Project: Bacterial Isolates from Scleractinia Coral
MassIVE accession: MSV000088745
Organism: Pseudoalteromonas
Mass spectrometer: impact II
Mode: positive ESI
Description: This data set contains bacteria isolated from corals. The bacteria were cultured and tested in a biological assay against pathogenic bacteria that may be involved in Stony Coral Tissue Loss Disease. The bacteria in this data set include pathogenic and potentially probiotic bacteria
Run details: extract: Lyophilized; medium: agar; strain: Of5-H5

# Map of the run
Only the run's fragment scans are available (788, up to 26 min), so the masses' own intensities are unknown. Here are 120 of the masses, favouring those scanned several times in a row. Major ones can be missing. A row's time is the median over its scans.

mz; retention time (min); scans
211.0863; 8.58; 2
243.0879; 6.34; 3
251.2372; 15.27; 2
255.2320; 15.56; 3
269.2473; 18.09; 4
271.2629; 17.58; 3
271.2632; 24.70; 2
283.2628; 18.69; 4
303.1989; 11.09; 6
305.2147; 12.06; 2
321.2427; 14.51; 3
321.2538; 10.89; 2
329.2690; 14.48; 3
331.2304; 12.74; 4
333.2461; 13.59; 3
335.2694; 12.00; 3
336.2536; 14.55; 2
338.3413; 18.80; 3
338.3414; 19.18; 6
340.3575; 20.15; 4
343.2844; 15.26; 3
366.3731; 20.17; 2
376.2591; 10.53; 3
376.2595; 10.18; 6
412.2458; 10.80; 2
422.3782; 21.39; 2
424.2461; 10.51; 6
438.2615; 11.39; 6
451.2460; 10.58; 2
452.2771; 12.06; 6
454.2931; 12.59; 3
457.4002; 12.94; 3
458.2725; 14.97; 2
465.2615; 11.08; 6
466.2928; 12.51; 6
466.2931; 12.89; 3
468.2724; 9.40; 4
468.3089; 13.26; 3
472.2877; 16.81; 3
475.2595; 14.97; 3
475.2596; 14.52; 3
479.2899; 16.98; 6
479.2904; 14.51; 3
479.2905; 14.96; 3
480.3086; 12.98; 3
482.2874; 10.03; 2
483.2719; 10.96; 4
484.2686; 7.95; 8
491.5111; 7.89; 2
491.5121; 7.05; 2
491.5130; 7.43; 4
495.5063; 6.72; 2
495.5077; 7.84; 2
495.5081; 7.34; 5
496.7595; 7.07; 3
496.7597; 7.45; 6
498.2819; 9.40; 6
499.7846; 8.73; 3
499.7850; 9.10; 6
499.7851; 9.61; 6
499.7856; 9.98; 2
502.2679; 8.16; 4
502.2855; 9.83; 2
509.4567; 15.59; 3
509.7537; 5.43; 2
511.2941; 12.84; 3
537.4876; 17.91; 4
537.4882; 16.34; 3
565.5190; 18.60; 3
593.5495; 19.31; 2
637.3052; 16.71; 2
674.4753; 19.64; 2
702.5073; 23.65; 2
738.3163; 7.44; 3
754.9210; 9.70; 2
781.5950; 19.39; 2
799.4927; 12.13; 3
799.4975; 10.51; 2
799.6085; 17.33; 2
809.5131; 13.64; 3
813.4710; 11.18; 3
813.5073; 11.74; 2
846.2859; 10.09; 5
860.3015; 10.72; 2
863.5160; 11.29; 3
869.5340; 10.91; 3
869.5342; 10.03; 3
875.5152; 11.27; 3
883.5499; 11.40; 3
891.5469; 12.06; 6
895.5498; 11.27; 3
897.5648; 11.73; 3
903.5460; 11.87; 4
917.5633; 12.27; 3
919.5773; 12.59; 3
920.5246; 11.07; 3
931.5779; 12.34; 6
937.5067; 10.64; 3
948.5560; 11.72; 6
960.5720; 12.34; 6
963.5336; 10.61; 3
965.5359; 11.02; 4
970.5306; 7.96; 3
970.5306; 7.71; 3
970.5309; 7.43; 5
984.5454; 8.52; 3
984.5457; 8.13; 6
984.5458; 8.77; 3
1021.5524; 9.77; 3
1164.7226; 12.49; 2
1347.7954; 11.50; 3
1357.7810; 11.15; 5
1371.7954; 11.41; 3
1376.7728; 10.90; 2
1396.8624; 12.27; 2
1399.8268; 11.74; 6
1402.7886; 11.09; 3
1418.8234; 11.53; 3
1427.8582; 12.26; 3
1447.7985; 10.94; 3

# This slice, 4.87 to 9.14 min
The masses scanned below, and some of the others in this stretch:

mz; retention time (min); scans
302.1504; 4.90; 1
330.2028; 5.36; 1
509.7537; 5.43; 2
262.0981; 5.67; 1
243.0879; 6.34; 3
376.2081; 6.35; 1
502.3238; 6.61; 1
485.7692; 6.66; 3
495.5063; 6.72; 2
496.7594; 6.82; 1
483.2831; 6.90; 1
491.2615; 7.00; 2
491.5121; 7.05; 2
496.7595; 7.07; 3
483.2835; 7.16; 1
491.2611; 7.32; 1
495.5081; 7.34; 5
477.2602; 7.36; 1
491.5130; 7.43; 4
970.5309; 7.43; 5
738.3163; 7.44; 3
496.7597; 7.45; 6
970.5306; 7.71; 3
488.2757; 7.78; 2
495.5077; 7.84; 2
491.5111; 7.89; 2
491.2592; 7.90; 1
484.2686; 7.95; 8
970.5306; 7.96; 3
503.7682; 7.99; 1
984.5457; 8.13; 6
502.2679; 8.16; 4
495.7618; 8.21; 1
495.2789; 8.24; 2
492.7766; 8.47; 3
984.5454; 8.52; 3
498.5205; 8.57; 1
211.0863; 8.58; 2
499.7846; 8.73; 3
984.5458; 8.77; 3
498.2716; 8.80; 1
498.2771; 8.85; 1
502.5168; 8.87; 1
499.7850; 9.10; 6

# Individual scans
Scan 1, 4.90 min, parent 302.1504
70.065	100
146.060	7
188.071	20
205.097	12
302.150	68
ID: [M+H]+ of C16H19N3O3; probably prolyltryptophan, O=C(O)C(Cc1c[nH]c2ccccc12)NC(=O)C1CCCN1 or a near isomer.
Annotated peaks: 302.150: precursor; 205.097: C11H13N2O2+ (C5H7NO lost); 188.071: C11H10NO2+; 146.060: C9H8NO+; 70.065: C4H8N+

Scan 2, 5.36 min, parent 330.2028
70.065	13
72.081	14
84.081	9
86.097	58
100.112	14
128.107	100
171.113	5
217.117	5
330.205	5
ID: Ion C15H28N3O5+, likely [M+H]+ of C15H27N3O5; structure open.
Annotated peaks: 330.205: precursor; 217.117: C9H17N2O4+; 171.113: C8H15N2O2+; 128.107: C7H14NO+; 100.112: C6H14N+; 86.097: C5H12N+; 84.081: C5H10N+; 72.081: C4H10N+; 70.065: C4H8N+

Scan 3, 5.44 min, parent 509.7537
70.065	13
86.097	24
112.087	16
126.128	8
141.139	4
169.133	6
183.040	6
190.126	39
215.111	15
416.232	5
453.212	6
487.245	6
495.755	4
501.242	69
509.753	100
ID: Small ions: 141.139 C8H17N2+, 126.128 C8H16N+, 86.097 C5H12N+, 70.065 C4H8N+. Often a marker: 86.097 (leucine or isoleucine immonium), 70.065 (proline immonium); isomers are possible. Formula: undetermined. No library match.

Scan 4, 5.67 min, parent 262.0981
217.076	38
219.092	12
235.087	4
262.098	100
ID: Tentatively 10H-indolo[3,2-b]quinoline-11-carboxamide, NC(=O)c1c2ccccc2nc2c1[nH]c1ccccc12 (C16H11N3O, [M+H]+).
Annotated peaks: 262.098: precursor; 235.087: C15H11N2O+ (HCN lost); 219.092: C15H11N2+ (HNCO lost); 217.076: C15H9N2+ (CH3NO lost)
Structure candidates for C16H11N3O [M+H]+, most likely first: 10H-indolo[3,2-b]quinoline-11-carboxamide, NC(=O)c1c2ccccc2nc2c1[nH]c1ccccc12 0.64; something else 0.36

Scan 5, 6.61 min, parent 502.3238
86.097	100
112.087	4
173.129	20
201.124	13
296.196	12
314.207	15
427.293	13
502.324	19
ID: Ion C23H44N5O7+, likely [M+H]+ of C23H43N5O7; structure open.
Annotated peaks: 502.324: precursor; 427.293: C21H39N4O5+ (C2H5NO2 lost); 314.207: C15H28N3O4+; 296.196: C15H26N3O3+; 201.124: C9H17N2O3+; 173.129: C8H17N2O2+; 112.087: C5H10N3+; 86.097: C5H12N+

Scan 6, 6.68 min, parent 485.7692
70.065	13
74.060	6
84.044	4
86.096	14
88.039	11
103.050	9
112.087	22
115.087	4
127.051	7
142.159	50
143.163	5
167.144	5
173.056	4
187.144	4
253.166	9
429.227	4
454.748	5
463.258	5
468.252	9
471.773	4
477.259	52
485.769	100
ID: Small ions: 167.144 C11H19O+, 142.159 C9H20N+, 115.087 C5H11N2O+, 88.039 C3H6NO2+, 86.096 C5H12N+, 84.044 C4H6NO+, 74.060 C3H8NO+, 70.065 C4H8N+. Often a marker: 86.096 (leucine or isoleucine immonium), 70.065 (proline immonium); isomers are possible. Formula: undetermined. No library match.

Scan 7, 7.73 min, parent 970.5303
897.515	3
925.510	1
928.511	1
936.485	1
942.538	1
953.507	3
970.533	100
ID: Precursor loses NH3 to 953.507, CO to 942.538, CH3NO to 925.510. Formula: undetermined. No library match.

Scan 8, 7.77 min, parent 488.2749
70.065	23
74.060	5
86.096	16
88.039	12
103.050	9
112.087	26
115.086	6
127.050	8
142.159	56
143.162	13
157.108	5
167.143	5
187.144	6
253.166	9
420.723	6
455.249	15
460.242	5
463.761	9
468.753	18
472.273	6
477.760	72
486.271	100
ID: Small ions: 142.159 C9H20N+, 127.050 C5H7N2O2+, 115.086 C5H11N2O+, 103.050 C3H7N2O2+, 88.039 C3H6NO2+, 86.096 C5H12N+, 74.060 C3H8NO+, 70.065 C4H8N+. Often a marker: 86.096 (leucine or isoleucine immonium), 70.065 (proline immonium); isomers are possible. Formula: undetermined. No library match.

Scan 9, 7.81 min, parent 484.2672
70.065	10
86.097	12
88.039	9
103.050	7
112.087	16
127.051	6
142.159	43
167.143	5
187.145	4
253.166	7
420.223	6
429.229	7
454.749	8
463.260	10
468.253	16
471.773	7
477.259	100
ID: Small ions: 142.159 C9H20N+, 103.050 C3H7N2O2+, 88.039 C3H6NO2+, 86.097 C5H12N+, 70.065 C4H8N+. Formula: undetermined. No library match.

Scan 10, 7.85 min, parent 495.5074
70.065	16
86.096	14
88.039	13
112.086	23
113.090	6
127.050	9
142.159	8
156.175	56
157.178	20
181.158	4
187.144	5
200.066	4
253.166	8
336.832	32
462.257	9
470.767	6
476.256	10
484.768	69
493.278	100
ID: Small ions: 156.175 C10H22N+, 142.159 C9H20N+, 112.086 C5H10N3+, 88.039 C3H6NO2+, 86.096 C5H12N+, 70.065 C4H8N+. Often a marker: 70.065 (proline immonium); isomers are possible. Formula: undetermined. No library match.

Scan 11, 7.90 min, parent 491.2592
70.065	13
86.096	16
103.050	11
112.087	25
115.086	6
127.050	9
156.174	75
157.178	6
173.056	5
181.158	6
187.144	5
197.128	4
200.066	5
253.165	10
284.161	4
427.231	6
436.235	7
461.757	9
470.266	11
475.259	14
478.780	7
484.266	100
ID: Small ions: 156.174 C10H22N+, 127.050 C5H7N2O2+, 115.086 C5H11N2O+, 103.050 C3H7N2O2+, 86.096 C5H12N+, 70.065 C4H8N+. Often a marker: 86.096 (leucine or isoleucine immonium); isomers are possible. Formula: undetermined. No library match.

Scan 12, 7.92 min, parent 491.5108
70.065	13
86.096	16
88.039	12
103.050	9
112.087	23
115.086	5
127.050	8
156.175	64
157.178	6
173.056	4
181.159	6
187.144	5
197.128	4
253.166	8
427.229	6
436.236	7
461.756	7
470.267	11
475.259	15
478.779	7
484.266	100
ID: Small ions: 156.175 C10H22N+, 103.050 C3H7N2O2+, 88.039 C3H6NO2+, 86.096 C5H12N+, 70.065 C4H8N+. Often a marker: 86.096 (leucine or isoleucine immonium); isomers are possible. Formula: undetermined. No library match.

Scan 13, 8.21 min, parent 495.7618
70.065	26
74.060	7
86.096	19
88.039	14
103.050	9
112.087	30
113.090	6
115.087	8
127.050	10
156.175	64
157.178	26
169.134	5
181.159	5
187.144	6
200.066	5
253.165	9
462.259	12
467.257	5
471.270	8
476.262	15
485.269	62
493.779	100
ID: Small ions: 156.175 C10H22N+, 115.087 C5H11N2O+, 103.050 C3H7N2O2+, 88.039 C3H6NO2+, 86.096 C5H12N+, 74.060 C3H8NO+, 70.065 C4H8N+. Often a marker: 86.096 (leucine or isoleucine immonium), 70.065 (proline immonium); isomers are possible. Formula: undetermined. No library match.

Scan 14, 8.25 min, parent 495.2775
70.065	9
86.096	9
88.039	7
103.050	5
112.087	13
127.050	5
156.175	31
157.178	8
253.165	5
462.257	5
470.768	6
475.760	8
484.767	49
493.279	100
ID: Small ions: 156.175 C10H22N+, 127.050 C5H7N2O2+, 112.087 C5H10N3+, 88.039 C3H6NO2+, 86.096 C5H12N+, 70.065 C4H8N+. Formula: undetermined. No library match.

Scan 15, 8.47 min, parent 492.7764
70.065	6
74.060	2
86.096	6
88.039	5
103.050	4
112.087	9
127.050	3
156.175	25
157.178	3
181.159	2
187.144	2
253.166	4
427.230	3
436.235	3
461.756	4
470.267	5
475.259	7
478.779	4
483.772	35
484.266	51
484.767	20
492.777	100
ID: Small ions: 156.175 C10H22N+, 127.050 C5H7N2O2+, 103.050 C3H7N2O2+, 88.039 C3H6NO2+, 86.096 C5H12N+, 70.065 C4H8N+. Formula: undetermined. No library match.

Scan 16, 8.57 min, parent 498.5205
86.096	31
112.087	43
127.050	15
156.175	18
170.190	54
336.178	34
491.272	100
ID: Small ions: 170.190 C11H24N+, 156.175 C10H22N+, 127.050 C5H7N2O2+, 112.087 C5H10N3+, 86.096 C5H12N+. Often a marker: 86.096 (leucine or isoleucine immonium); isomers are possible. Formula: undetermined. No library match.

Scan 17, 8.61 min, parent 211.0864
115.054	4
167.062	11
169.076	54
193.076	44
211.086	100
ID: Likely 1-acetyl beta carboline, CC(=O)c1nccc2c1[nH]c1ccccc12 (C13H10N2O, [M+H]+).
Annotated peaks: 211.086: precursor; 193.076: C13H9N2+ (H2O lost); 169.076: C11H9N2+ (C2H2O lost); 115.054: C9H7+ (C4H4N2O lost)
Structure candidates for C13H10N2O [M+H]+, most likely first: 1-acetyl beta carboline, CC(=O)c1nccc2c1[nH]c1ccccc12 0.74; 1-(3H-benzo[e]benzimidazol-2-yl)ethanone, CC(=O)c1nc2c(ccc3ccccc32)[nH]1 0.05; something else 0.21

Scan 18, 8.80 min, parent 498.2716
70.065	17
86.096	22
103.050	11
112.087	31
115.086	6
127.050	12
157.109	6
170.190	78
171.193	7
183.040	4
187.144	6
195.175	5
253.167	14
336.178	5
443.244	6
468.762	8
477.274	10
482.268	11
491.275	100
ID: Small ions: 170.190 C11H24N+, 115.086 C5H11N2O+, 103.050 C3H7N2O2+, 86.096 C5H12N+, 70.065 C4H8N+. Often a marker: 86.096 (leucine or isoleucine immonium), 70.065 (proline immonium); isomers are possible. Formula: undetermined. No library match.

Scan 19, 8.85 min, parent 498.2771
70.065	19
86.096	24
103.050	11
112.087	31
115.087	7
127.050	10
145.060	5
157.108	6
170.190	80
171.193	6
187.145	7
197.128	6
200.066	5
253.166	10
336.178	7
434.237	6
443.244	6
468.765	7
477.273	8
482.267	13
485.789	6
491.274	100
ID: Small ions: 170.190 C11H24N+, 145.060 C5H9N2O3+, 127.050 C5H7N2O2+, 115.087 C5H11N2O+, 103.050 C3H7N2O2+, 86.096 C5H12N+, 70.065 C4H8N+. Often a marker: 86.096 (leucine or isoleucine immonium), 70.065 (proline immonium); isomers are possible. Formula: undetermined. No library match.

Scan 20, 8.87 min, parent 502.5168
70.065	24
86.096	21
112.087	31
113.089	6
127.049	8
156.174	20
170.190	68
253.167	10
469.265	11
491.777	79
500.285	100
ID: Small ions: 170.190 C11H24N+, 156.174 C10H22N+, 112.087 C5H10N3+, 86.096 C5H12N+, 70.065 C4H8N+. Often a marker: 86.096 (leucine or isoleucine immonium), 70.065 (proline immonium); isomers are possible. Formula: undetermined. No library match.

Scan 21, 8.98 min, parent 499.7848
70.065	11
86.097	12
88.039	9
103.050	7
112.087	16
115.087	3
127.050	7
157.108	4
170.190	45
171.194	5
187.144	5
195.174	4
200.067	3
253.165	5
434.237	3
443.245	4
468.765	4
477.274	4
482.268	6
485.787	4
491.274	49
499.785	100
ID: Small ions: 170.190 C11H24N+, 127.050 C5H7N2O2+, 115.087 C5H11N2O+, 112.087 C5H10N3+, 103.050 C3H7N2O2+, 88.039 C3H6NO2+, 86.097 C5H12N+, 70.065 C4H8N+. Often a marker: 86.097 (leucine or isoleucine immonium), 70.065 (proline immonium); isomers are possible. Formula: undetermined. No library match.

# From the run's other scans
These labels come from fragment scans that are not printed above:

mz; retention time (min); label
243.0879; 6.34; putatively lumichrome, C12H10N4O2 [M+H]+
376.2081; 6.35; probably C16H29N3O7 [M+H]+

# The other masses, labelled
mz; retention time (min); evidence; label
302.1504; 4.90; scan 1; likely prolyltryptophan or an isomer, C16H19N3O3 [M+H]+
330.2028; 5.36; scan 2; probably C15H27N3O5 [M+H]+
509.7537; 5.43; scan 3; not assigned
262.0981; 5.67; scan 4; tentatively 10H-indolo[3,2-b]quinoline-11-carboxamide, C16H11N3O [M+H]+
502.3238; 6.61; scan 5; probably C23H43N5O7 [M+H]+
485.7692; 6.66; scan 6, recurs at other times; not assigned (perhaps background, or a peak's tail)
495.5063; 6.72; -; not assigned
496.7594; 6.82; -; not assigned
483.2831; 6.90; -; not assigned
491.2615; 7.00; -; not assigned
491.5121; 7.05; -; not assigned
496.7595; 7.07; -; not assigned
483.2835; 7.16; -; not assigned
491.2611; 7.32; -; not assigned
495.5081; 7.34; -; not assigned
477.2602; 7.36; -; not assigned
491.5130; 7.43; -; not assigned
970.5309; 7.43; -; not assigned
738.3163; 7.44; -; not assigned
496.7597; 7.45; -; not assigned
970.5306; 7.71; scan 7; not assigned
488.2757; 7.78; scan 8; not assigned
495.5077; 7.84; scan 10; not assigned
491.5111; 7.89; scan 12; not assigned
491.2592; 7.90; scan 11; not assigned
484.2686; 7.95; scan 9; not assigned
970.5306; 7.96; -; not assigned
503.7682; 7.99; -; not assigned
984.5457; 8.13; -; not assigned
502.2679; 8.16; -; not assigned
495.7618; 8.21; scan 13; not assigned
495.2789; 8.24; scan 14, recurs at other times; not assigned (perhaps background, or a peak's tail)
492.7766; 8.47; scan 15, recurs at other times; not assigned (perhaps background, or a peak's tail)
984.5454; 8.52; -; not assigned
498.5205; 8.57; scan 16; not assigned
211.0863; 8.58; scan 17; likely 1-acetyl beta carboline, C13H10N2O [M+H]+
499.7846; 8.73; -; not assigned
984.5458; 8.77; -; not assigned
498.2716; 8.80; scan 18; not assigned
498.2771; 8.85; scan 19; not assigned
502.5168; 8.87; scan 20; not assigned
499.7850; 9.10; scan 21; not assigned